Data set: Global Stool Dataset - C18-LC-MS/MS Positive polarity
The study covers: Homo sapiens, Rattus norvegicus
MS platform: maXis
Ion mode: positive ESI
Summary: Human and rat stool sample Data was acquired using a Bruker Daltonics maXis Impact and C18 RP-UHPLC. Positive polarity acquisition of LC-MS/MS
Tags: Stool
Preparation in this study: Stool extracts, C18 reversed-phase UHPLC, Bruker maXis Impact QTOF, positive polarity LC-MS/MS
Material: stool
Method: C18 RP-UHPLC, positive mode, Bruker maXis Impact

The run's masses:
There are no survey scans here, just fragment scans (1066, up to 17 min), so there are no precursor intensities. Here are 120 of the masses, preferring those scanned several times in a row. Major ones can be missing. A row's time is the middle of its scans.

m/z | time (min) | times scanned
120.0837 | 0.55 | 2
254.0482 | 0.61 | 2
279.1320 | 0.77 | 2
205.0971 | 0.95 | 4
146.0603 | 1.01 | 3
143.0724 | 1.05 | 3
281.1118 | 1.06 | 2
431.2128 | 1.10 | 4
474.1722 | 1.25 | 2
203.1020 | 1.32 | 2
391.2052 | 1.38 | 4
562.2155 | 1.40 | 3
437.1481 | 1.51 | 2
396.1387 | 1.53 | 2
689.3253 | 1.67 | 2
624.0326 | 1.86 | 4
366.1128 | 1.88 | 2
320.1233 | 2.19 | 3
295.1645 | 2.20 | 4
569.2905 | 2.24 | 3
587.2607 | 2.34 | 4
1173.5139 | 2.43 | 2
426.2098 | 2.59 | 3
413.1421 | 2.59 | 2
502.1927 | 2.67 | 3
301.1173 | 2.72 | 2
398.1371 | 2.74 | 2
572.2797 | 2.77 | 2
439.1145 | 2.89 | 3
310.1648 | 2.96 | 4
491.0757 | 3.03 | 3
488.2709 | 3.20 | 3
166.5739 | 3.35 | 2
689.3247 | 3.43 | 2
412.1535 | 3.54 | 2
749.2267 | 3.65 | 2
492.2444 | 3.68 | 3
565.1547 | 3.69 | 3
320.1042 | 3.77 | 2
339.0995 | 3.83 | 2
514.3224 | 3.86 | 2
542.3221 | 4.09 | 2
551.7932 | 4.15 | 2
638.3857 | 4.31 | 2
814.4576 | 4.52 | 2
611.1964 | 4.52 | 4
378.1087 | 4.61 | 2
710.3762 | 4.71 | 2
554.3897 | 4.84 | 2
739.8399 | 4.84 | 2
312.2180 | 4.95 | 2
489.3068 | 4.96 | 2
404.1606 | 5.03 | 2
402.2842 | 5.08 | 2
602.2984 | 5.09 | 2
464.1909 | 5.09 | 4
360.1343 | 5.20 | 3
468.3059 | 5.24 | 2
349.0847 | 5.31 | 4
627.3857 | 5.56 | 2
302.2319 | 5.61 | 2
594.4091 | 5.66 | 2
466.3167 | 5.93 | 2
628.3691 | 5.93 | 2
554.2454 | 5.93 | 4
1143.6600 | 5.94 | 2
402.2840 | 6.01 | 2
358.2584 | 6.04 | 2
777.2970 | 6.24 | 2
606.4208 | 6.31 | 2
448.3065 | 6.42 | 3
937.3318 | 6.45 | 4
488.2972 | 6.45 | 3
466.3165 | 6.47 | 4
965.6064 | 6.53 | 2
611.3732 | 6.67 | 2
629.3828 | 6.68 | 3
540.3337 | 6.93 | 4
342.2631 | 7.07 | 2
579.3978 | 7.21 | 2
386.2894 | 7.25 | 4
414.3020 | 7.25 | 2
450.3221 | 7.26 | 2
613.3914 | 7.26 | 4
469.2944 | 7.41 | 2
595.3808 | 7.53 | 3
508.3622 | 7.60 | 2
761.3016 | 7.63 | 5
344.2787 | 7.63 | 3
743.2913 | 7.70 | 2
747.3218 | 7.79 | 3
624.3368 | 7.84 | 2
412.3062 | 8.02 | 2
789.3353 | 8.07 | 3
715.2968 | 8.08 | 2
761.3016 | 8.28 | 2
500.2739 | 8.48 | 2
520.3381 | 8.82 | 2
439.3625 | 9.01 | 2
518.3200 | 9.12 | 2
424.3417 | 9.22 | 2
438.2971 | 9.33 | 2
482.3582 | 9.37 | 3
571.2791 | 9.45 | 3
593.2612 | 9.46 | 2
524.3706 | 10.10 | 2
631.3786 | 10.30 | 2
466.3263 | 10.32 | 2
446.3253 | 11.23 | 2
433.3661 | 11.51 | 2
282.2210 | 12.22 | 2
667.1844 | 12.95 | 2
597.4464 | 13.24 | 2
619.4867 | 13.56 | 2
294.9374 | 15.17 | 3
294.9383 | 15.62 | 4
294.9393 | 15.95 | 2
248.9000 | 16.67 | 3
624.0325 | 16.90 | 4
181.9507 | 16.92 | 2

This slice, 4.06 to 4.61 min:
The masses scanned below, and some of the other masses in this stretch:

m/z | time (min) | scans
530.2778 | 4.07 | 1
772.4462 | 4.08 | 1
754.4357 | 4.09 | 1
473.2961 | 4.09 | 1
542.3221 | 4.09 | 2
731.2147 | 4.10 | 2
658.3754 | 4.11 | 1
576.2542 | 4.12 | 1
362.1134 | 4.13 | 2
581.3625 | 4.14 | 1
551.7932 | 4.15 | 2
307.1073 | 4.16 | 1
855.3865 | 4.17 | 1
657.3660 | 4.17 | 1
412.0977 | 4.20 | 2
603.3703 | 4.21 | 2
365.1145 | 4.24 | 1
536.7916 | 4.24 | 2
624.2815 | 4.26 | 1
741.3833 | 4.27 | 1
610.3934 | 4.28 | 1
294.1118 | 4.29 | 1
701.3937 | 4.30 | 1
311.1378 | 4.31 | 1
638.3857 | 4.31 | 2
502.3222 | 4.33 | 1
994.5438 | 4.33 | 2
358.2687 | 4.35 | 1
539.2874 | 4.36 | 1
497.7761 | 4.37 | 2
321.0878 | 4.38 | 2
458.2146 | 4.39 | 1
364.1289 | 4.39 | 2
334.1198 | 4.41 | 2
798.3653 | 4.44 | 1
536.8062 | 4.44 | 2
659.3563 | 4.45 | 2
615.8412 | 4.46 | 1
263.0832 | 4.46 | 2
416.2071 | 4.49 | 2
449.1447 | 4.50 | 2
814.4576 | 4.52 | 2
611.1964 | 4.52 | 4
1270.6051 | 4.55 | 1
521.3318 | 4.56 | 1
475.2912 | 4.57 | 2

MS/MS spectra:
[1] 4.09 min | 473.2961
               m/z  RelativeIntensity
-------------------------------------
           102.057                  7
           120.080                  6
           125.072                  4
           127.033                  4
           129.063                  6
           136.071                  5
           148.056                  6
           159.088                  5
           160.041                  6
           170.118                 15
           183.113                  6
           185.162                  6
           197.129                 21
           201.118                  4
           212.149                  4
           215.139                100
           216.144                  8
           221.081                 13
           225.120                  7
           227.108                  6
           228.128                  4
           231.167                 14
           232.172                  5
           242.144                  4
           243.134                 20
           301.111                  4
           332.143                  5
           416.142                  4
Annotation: Ion formula probably C22H41N4O7+. Estimated probability 0.53.
Annotated peaks:
  332.143: C13H22N3O7+ loss of C9H19N
  301.111: C11H17N4O6+ loss of C11H24O
  243.134: C11H19N2O4+
  231.167: C11H23N2O3+
  227.108: C15H15O2+
  215.139: C10H19N2O3+
  197.129: C10H17N2O2+
  183.113: C9H15N2O2+
  170.118: C9H16NO2+
  159.088: C5H11N4O2+
  136.071: C3H10N3O3+
  125.072: C6H9N2O+
  120.080: C8H10N+

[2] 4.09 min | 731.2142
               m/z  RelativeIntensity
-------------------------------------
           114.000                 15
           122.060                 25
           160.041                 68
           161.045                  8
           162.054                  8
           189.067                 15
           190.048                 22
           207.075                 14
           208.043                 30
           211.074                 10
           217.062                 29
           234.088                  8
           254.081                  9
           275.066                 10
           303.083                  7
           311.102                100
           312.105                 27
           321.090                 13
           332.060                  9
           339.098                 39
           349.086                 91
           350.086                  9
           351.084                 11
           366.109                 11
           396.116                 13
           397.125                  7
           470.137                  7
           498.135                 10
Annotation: [M+H]+ of C32H38N6O10S2; probably CC1(C)SC(C(NC(=O)C(N)c2ccc(O)cc2)C(=O)NC(C(=O)NC2C(=O)N3C2SC(C)(C)C3C(=O)O)c2ccc(O)cc2)NC1C(=O)O or a near isomer. Estimated probability 0.76.
Annotated peaks:
  207.075: C10H11N2O3+
  190.048: C10H8NO3+
  162.054: C9H8NO2+
  160.041: C6H10NO2S+
  122.060: C7H8NO+
  114.000: C4H4NOS+

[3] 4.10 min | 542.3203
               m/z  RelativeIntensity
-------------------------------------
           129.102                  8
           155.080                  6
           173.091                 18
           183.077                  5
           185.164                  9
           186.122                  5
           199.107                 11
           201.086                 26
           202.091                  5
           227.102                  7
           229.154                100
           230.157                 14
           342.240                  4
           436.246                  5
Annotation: C25H44N5O8+; most likely C25H43N5O8 as [M+H]+. No structure assigned. Estimated probability 0.93. Likely class: Polypeptides.
Annotated peaks:
  436.246: C22H34N3O6+ loss of C3H10N2O2
  229.154: C11H21N2O3+
  227.102: C10H15N2O4+
  201.086: C8H13N2O4+
  199.107: C9H15N2O3+
  186.122: C8H16N3O2+
  185.164: C10H21N2O+
  183.077: C8H11N2O3+
  173.091: C7H13N2O3+
  155.080: C7H11N2O2+
  129.102: C6H13N2O+

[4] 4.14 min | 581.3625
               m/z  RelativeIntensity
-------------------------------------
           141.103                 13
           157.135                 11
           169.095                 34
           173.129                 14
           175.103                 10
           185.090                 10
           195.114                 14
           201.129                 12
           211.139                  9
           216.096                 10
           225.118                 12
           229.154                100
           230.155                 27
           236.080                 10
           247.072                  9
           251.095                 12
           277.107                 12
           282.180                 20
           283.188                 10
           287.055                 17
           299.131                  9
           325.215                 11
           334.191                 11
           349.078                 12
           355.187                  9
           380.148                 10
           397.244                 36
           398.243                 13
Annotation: C28H49N6O7+; most likely C28H48N6O7 as [M+H]+. No structure assigned. A better scan would help confirm this. Estimated probability 0.82.
Annotated peaks:
  397.244: C19H33N4O5+ loss of C9H16N2O2
  355.187: C17H27N2O6+
  282.180: C14H24N3O3+
  251.095: C14H11N4O+
  236.080: C14H10N3O+
  229.154: C11H21N2O3+
  225.118: C6H17N4O5+
  211.139: C6H19N4O4+
  201.129: C14H17O+
  195.114: C10H15N2O2+
  173.129: C8H17N2O2+
  141.103: C7H13N2O+

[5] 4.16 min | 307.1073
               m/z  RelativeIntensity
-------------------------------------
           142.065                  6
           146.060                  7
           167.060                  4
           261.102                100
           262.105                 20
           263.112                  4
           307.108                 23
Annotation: C18H15N2O3+; most likely C18H14N2O3 as [M+H]+. No structure assigned. Estimated probability 0.90.
Annotated peaks:
  307.108: C18H15N2O3+ precursor
  261.102: C17H13N2O+ loss of CH2O2
  167.060: C11H7N2+ loss of C7H8O3
  146.060: C9H8NO+ loss of C9H7NO2
  142.065: C10H8N+ loss of C8H7NO3

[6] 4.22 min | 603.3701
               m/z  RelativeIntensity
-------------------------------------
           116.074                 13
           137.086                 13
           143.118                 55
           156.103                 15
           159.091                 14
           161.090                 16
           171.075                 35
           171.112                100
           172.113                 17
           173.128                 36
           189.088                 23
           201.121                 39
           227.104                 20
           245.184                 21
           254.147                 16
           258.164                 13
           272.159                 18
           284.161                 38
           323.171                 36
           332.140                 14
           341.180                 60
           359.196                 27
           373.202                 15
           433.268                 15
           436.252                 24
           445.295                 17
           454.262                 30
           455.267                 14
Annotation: C27H51N6O9+; most likely C27H50N6O9 as [M+H]+. No structure assigned. Estimated probability 0.92.
Annotated peaks:
  445.295: C16H41N6O8+ loss of C11H10O
  436.252: C20H38NO9+ loss of C7H13N5
  373.202: C11H29N6O8+
  332.140: C8H22N5O9+
  272.159: C12H22N3O4+
  245.184: C12H25N2O3+
  173.128: C8H17N2O2+
  171.112: C8H15N2O2+
  171.075: C7H11N2O3+
  159.091: C10H11N2+
  156.103: C8H14NO2+
  143.118: C7H15N2O+

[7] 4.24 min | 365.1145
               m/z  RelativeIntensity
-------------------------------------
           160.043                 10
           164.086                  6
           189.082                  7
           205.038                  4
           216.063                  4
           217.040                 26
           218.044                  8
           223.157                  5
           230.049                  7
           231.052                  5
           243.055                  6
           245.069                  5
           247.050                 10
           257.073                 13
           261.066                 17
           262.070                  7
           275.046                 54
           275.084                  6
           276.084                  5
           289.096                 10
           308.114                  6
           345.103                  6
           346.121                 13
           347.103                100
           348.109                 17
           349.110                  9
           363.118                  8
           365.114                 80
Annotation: Neutral losses: H2O to 347.103. Formula candidates: C17H18FN2O6+ 0.30.

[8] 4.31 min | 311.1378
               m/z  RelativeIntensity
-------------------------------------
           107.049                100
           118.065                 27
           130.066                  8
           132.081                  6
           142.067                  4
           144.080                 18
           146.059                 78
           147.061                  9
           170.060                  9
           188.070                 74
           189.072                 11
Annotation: C18H19N2O3+; most likely C18H18N2O3 as [M+H]+. No structure assigned. Estimated probability 0.98.
Annotated peaks:
  188.070: C11H10NO2+ loss of C7H9NO
  170.060: C11H8NO+ loss of C7H11NO2
  146.059: C9H8NO+ loss of C9H11NO2
  144.080: C10H10N+ loss of C8H9NO3
  132.081: C9H10N+ loss of C9H9NO3
  130.066: C9H8N+ loss of C9H11NO3
  118.065: C8H8N+ loss of C10H11NO3
  107.049: C7H7O+

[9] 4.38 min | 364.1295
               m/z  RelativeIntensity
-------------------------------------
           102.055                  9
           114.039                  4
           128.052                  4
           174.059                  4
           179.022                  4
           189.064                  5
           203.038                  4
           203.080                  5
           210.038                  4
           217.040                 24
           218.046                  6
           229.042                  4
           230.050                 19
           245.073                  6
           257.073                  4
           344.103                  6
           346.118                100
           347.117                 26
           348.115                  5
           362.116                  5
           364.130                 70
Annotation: Ion formula probably C17H19FN3O5+. Estimated probability 0.66.
Annotated peaks:
  364.130: C17H19FN3O5+ precursor
  346.118: C17H17FN3O4+ loss of H2O
  257.073: C14H10FN2O2+ loss of C3H9NO3
  245.073: C13H10FN2O2+ loss of C4H9NO3
  229.042: C12H6FN2O2+ loss of C5H13NO3
  210.038: C9H8NO5+ loss of C8H11FN2
  189.064: C10H9N2O2+ loss of C7H10FNO3
  128.052: C6H7FNO+
  102.055: C4H8NO2+

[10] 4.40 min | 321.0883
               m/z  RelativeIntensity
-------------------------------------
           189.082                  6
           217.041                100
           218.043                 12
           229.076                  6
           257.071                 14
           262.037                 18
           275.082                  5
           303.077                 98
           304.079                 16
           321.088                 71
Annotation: Likely metal adduct ion. Estimated probability 0.70.

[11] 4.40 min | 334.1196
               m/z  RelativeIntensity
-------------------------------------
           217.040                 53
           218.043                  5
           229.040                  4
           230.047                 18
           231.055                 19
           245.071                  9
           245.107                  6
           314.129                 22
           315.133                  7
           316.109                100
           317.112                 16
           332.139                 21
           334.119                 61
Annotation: C16H17FN3O4+; most likely C16H16FN3O4 as [M+H]+. No structure assigned. Estimated probability 0.97. Likely class: Quinolines and derivatives.
Chance of each structure for C16H16FN3O4 [M+H]+:
  17% O=CNCCNc1cc2c(cc1F)c(=O)c(C(=O)O)cn2C1CC1 (in silico)
  8% CC1COc2c(N3CC(N)C3)c(F)cc3c(=O)c(C(=O)O)cn1c23
  75% not listed
Annotated peaks:
  334.119: C16H17FN3O4+ precursor
  316.109: C16H15FN3O3+ loss of H2O
  245.107: C14H14FN2O+ loss of C2H3NO3
  229.040: C12H6FN2O2+ loss of C4H11NO2

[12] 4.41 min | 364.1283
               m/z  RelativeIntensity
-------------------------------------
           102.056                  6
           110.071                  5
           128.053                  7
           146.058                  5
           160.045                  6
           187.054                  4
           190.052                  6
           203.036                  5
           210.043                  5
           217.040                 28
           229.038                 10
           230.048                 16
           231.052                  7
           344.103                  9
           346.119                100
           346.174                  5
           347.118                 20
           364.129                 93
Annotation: Ion formula probably C17H19FN3O5+. Estimated probability 0.66.
Annotated peaks:
  364.129: C17H19FN3O5+ precursor
  346.119: C17H17FN3O4+ loss of H2O
  203.036: C8H8FO5+ loss of C9H11N3
  146.058: C9H8NO+
  102.056: C4H8NO2+

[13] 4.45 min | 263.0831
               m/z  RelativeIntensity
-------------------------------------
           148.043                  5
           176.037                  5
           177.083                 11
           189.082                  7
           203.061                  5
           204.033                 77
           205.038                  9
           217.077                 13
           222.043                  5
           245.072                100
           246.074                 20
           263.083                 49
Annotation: C13H12FN2O3+; most likely C13H11FN2O3 as [M+H]+. No structure assigned. Estimated probability 0.85.
Chance of each structure for C13H11FN2O3 [M+H]+:
  41% Nc1cc2c(cc1F)c(=O)c(C(=O)O)cn2C1CC1
  3% Nc1c(F)ccc2c1c(=O)c(C(=O)O)cn2C1CC1
  56% not listed
Annotated peaks:
  263.083: C13H12FN2O3+ precursor
  245.072: C13H10FN2O2+ loss of H2O
  217.077: C12H10FN2O+ loss of CH2O2
  203.061: C11H8FN2O+ loss of C2H4O2
  189.082: C11H10FN2+ loss of C2H2O3
  177.083: C10H10FN2+ loss of C3H2O3

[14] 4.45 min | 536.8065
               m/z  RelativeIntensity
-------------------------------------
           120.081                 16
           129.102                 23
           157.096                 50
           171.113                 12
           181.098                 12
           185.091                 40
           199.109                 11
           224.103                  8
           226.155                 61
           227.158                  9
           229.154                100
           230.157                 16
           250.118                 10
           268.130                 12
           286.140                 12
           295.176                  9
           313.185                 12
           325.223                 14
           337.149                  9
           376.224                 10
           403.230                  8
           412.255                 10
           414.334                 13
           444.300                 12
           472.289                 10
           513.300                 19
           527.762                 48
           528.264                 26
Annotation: No confident match or formula.

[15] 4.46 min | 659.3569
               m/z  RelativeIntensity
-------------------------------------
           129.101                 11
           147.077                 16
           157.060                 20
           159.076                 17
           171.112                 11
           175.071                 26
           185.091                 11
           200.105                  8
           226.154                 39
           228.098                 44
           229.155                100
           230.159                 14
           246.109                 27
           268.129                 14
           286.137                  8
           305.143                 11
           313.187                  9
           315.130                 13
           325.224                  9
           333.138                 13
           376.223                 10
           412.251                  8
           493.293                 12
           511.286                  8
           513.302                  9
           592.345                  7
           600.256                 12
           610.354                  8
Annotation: No confident match or formula.

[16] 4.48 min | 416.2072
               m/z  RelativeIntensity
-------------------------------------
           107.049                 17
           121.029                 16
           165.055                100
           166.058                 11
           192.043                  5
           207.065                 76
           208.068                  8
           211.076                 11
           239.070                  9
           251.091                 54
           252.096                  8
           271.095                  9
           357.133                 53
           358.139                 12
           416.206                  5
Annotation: Ion formula probably C23H30NO6+. Estimated probability 0.55.
Annotated peaks:
  416.206: C23H30NO6+ precursor
  357.133: C20H21O6+ loss of C3H9N
  271.095: C16H15O4+ loss of C7H15NO2
  251.091: C13H15O5+ loss of C10H15NO
  239.070: C15H11O3+ loss of C8H19NO3
  211.076: C14H11O2+
  207.065: C11H11O4+
  165.055: C9H9O3+
  121.029: C7H5O2+
  107.049: C7H7O+

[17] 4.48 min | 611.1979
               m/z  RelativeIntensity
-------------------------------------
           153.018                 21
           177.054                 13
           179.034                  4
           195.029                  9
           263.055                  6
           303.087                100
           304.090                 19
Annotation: [M+H]+ of C28H34O15; a weak lead is Hesperidin, COc1ccc(C2CC(=O)c3c(O)cc(OC4OC(COC5OC(C)C(O)C(O)C5O)C(O)C(O)C4O)cc3O2)cc1O or something close to it. Estimated probability 0.52.
Annotated peaks:
  303.087: C16H15O6+
  263.055: C13H11O6+
  195.029: C9H7O5+
  179.034: C9H7O4+
  177.054: C10H9O3+
  153.018: C7H5O4+

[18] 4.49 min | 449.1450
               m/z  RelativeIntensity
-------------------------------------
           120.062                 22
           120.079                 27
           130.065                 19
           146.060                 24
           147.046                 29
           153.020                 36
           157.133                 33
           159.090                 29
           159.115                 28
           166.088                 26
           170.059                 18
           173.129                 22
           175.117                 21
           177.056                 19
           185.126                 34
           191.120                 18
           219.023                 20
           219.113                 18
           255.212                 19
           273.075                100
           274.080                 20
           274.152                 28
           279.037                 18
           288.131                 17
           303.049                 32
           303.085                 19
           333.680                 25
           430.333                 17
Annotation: Neutral losses: C6H10O4 to 303.085. Fragments with one fitting formula: 130.065 C9H8N+. Commonly read as 130.065 (indole methylene), though other structures fit.

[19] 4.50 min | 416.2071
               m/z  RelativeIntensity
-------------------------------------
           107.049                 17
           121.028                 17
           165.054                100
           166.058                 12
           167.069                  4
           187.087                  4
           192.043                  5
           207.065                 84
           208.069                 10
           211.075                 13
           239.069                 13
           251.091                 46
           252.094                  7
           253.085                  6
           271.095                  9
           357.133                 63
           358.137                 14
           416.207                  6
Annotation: Ion formula probably C23H30NO6+. Estimated probability 0.55.
Annotated peaks:
  416.207: C23H30NO6+ precursor
  357.133: C20H21O6+ loss of C3H9N
  271.095: C16H15O4+ loss of C7H15NO2
  253.085: C16H13O3+ loss of C7H17NO3
  251.091: C13H15O5+ loss of C10H15NO
  239.069: C15H11O3+ loss of C8H19NO3
  211.075: C14H11O2+
  207.065: C11H11O4+
  167.069: C9H11O3+
  165.054: C9H9O3+
  121.028: C7H5O2+
  107.049: C7H7O+

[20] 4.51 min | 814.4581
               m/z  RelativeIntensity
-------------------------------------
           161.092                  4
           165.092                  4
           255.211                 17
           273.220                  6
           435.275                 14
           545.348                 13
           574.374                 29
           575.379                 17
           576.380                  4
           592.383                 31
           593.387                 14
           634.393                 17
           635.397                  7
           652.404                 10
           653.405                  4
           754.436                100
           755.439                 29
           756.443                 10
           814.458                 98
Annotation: Neutral losses: C2H4O2 to 754.436, C6H12O6 to 634.393.

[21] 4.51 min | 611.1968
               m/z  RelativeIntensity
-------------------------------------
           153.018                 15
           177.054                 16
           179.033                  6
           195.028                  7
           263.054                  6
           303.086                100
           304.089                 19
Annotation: [M+H]+ of C28H34O15; a weak lead is Hesperidin, COc1ccc(C2CC(=O)c3c(O)cc(OC4OC(COC5OC(C)C(O)C(O)C5O)C(O)C(O)C4O)cc3O2)cc1O or something close to it. Estimated probability 0.52. Likely class: Flavonoids.
Annotated peaks:
  303.086: C16H15O6+
  263.054: C13H11O6+
  195.028: C9H7O5+
  179.033: C9H7O4+
  177.054: C10H9O3+
  153.018: C7H5O4+

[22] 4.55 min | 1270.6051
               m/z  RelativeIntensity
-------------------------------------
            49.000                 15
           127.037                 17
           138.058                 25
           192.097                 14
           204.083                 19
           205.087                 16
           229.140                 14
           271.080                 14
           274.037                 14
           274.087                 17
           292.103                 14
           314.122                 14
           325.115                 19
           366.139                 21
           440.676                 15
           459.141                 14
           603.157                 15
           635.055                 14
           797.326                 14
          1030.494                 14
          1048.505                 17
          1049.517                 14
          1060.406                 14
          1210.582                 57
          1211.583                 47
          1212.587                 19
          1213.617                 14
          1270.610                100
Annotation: Ion formula probably C58H96NO29+. Estimated probability 0.80.
Annotated peaks:
  1270.610: C58H96NO29+ precursor
  1210.582: C56H92NO27+ loss of C2H4O2
  1060.406: C44H70NO28+
  366.139: C14H24NO10+
  314.122: C14H20NO7+
  292.103: C11H18NO8+
  274.087: C18H12NO2+
  274.037: C6H12NO11+
  271.080: C12H15O7+
  205.087: C12H13O3+
  127.037: C6H7O3+

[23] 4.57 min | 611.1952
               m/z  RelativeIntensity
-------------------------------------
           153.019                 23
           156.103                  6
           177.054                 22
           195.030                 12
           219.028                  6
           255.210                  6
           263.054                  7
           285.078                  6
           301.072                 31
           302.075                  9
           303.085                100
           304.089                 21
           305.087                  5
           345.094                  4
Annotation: [M+H]+ of C28H34O15. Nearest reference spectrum Hesperidin, COc1ccc(C2CC(=O)c3c(O)cc(OC4OC(COC5OC(C)C(O)C(O)C5O)C(O)C(O)C4O)cc3O2)cc1O; the fit is partial, so an isomer is as likely. The isomer Neohesperidin (COc1ccc(C2CC(=O)c3c(O)cc(OC4OC(CO)C(O)C(O)C4OC4OC(C)C(O)C(O)C4O)cc3O2)cc1O) fits about as well.
Annotated peaks:
  345.094: C18H17O7+
  303.085: C16H15O6+
  301.072: C16H13O6+
  285.078: C9H17O10+
  263.054: C13H11O6+
  219.028: C11H7O5+
  195.030: C9H7O5+
  177.054: C10H9O3+
  153.019: C7H5O4+

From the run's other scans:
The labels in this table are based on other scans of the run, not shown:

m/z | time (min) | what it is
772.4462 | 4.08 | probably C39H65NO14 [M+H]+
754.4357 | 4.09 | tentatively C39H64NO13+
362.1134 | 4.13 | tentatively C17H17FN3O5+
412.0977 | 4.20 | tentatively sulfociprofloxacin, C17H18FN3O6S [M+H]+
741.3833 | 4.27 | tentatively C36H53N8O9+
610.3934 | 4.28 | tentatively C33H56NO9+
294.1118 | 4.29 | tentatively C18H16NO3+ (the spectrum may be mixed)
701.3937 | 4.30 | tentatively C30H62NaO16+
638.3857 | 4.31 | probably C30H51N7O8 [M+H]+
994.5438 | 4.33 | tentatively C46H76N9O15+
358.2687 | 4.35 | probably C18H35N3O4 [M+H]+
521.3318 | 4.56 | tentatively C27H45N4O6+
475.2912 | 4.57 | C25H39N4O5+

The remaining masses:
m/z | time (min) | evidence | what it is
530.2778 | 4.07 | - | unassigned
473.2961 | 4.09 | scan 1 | tentatively C22H41N4O7+
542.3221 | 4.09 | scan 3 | probably C25H43N5O8 [M+H]+
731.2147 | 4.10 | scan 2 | likely CC1(C)SC(C(NC(=O)C(N)c2ccc(O)cc2)C(=O)NC(C(=O)NC2C(=O)N3C2SC(C)(C)C3C(=O)O)c2ccc(O)cc2)NC1C(=O)O or an isomer, C32H38N6O10S2 [M+H]+
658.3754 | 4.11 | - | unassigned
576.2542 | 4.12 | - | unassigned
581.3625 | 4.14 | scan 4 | probably C28H48N6O7 [M+H]+
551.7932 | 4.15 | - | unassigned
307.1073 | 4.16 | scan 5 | probably C18H14N2O3 [M+H]+
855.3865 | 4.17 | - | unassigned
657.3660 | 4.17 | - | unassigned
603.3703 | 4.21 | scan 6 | probably C27H50N6O9 [M+H]+
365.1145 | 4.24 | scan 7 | unassigned
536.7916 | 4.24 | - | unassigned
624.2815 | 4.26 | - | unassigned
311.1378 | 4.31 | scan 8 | probably C18H18N2O3 [M+H]+
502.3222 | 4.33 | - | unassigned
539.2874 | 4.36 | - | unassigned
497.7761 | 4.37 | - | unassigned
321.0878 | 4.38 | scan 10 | probably a metal adduct ion
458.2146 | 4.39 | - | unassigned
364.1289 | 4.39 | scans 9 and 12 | tentatively C17H19FN3O5+
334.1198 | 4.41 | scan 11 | probably C16H16FN3O4 [M+H]+
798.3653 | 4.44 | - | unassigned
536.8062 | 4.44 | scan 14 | unassigned
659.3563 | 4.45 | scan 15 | unassigned
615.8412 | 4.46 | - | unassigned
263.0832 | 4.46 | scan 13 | probably C13H11FN2O3 [M+H]+
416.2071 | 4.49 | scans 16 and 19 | tentatively C23H30NO6+
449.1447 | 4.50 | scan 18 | unassigned
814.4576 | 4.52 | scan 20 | unassigned
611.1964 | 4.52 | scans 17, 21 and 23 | tentatively Hesperidin or an isomer, C28H34O15 [M+H]+
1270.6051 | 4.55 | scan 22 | tentatively C58H96NO29+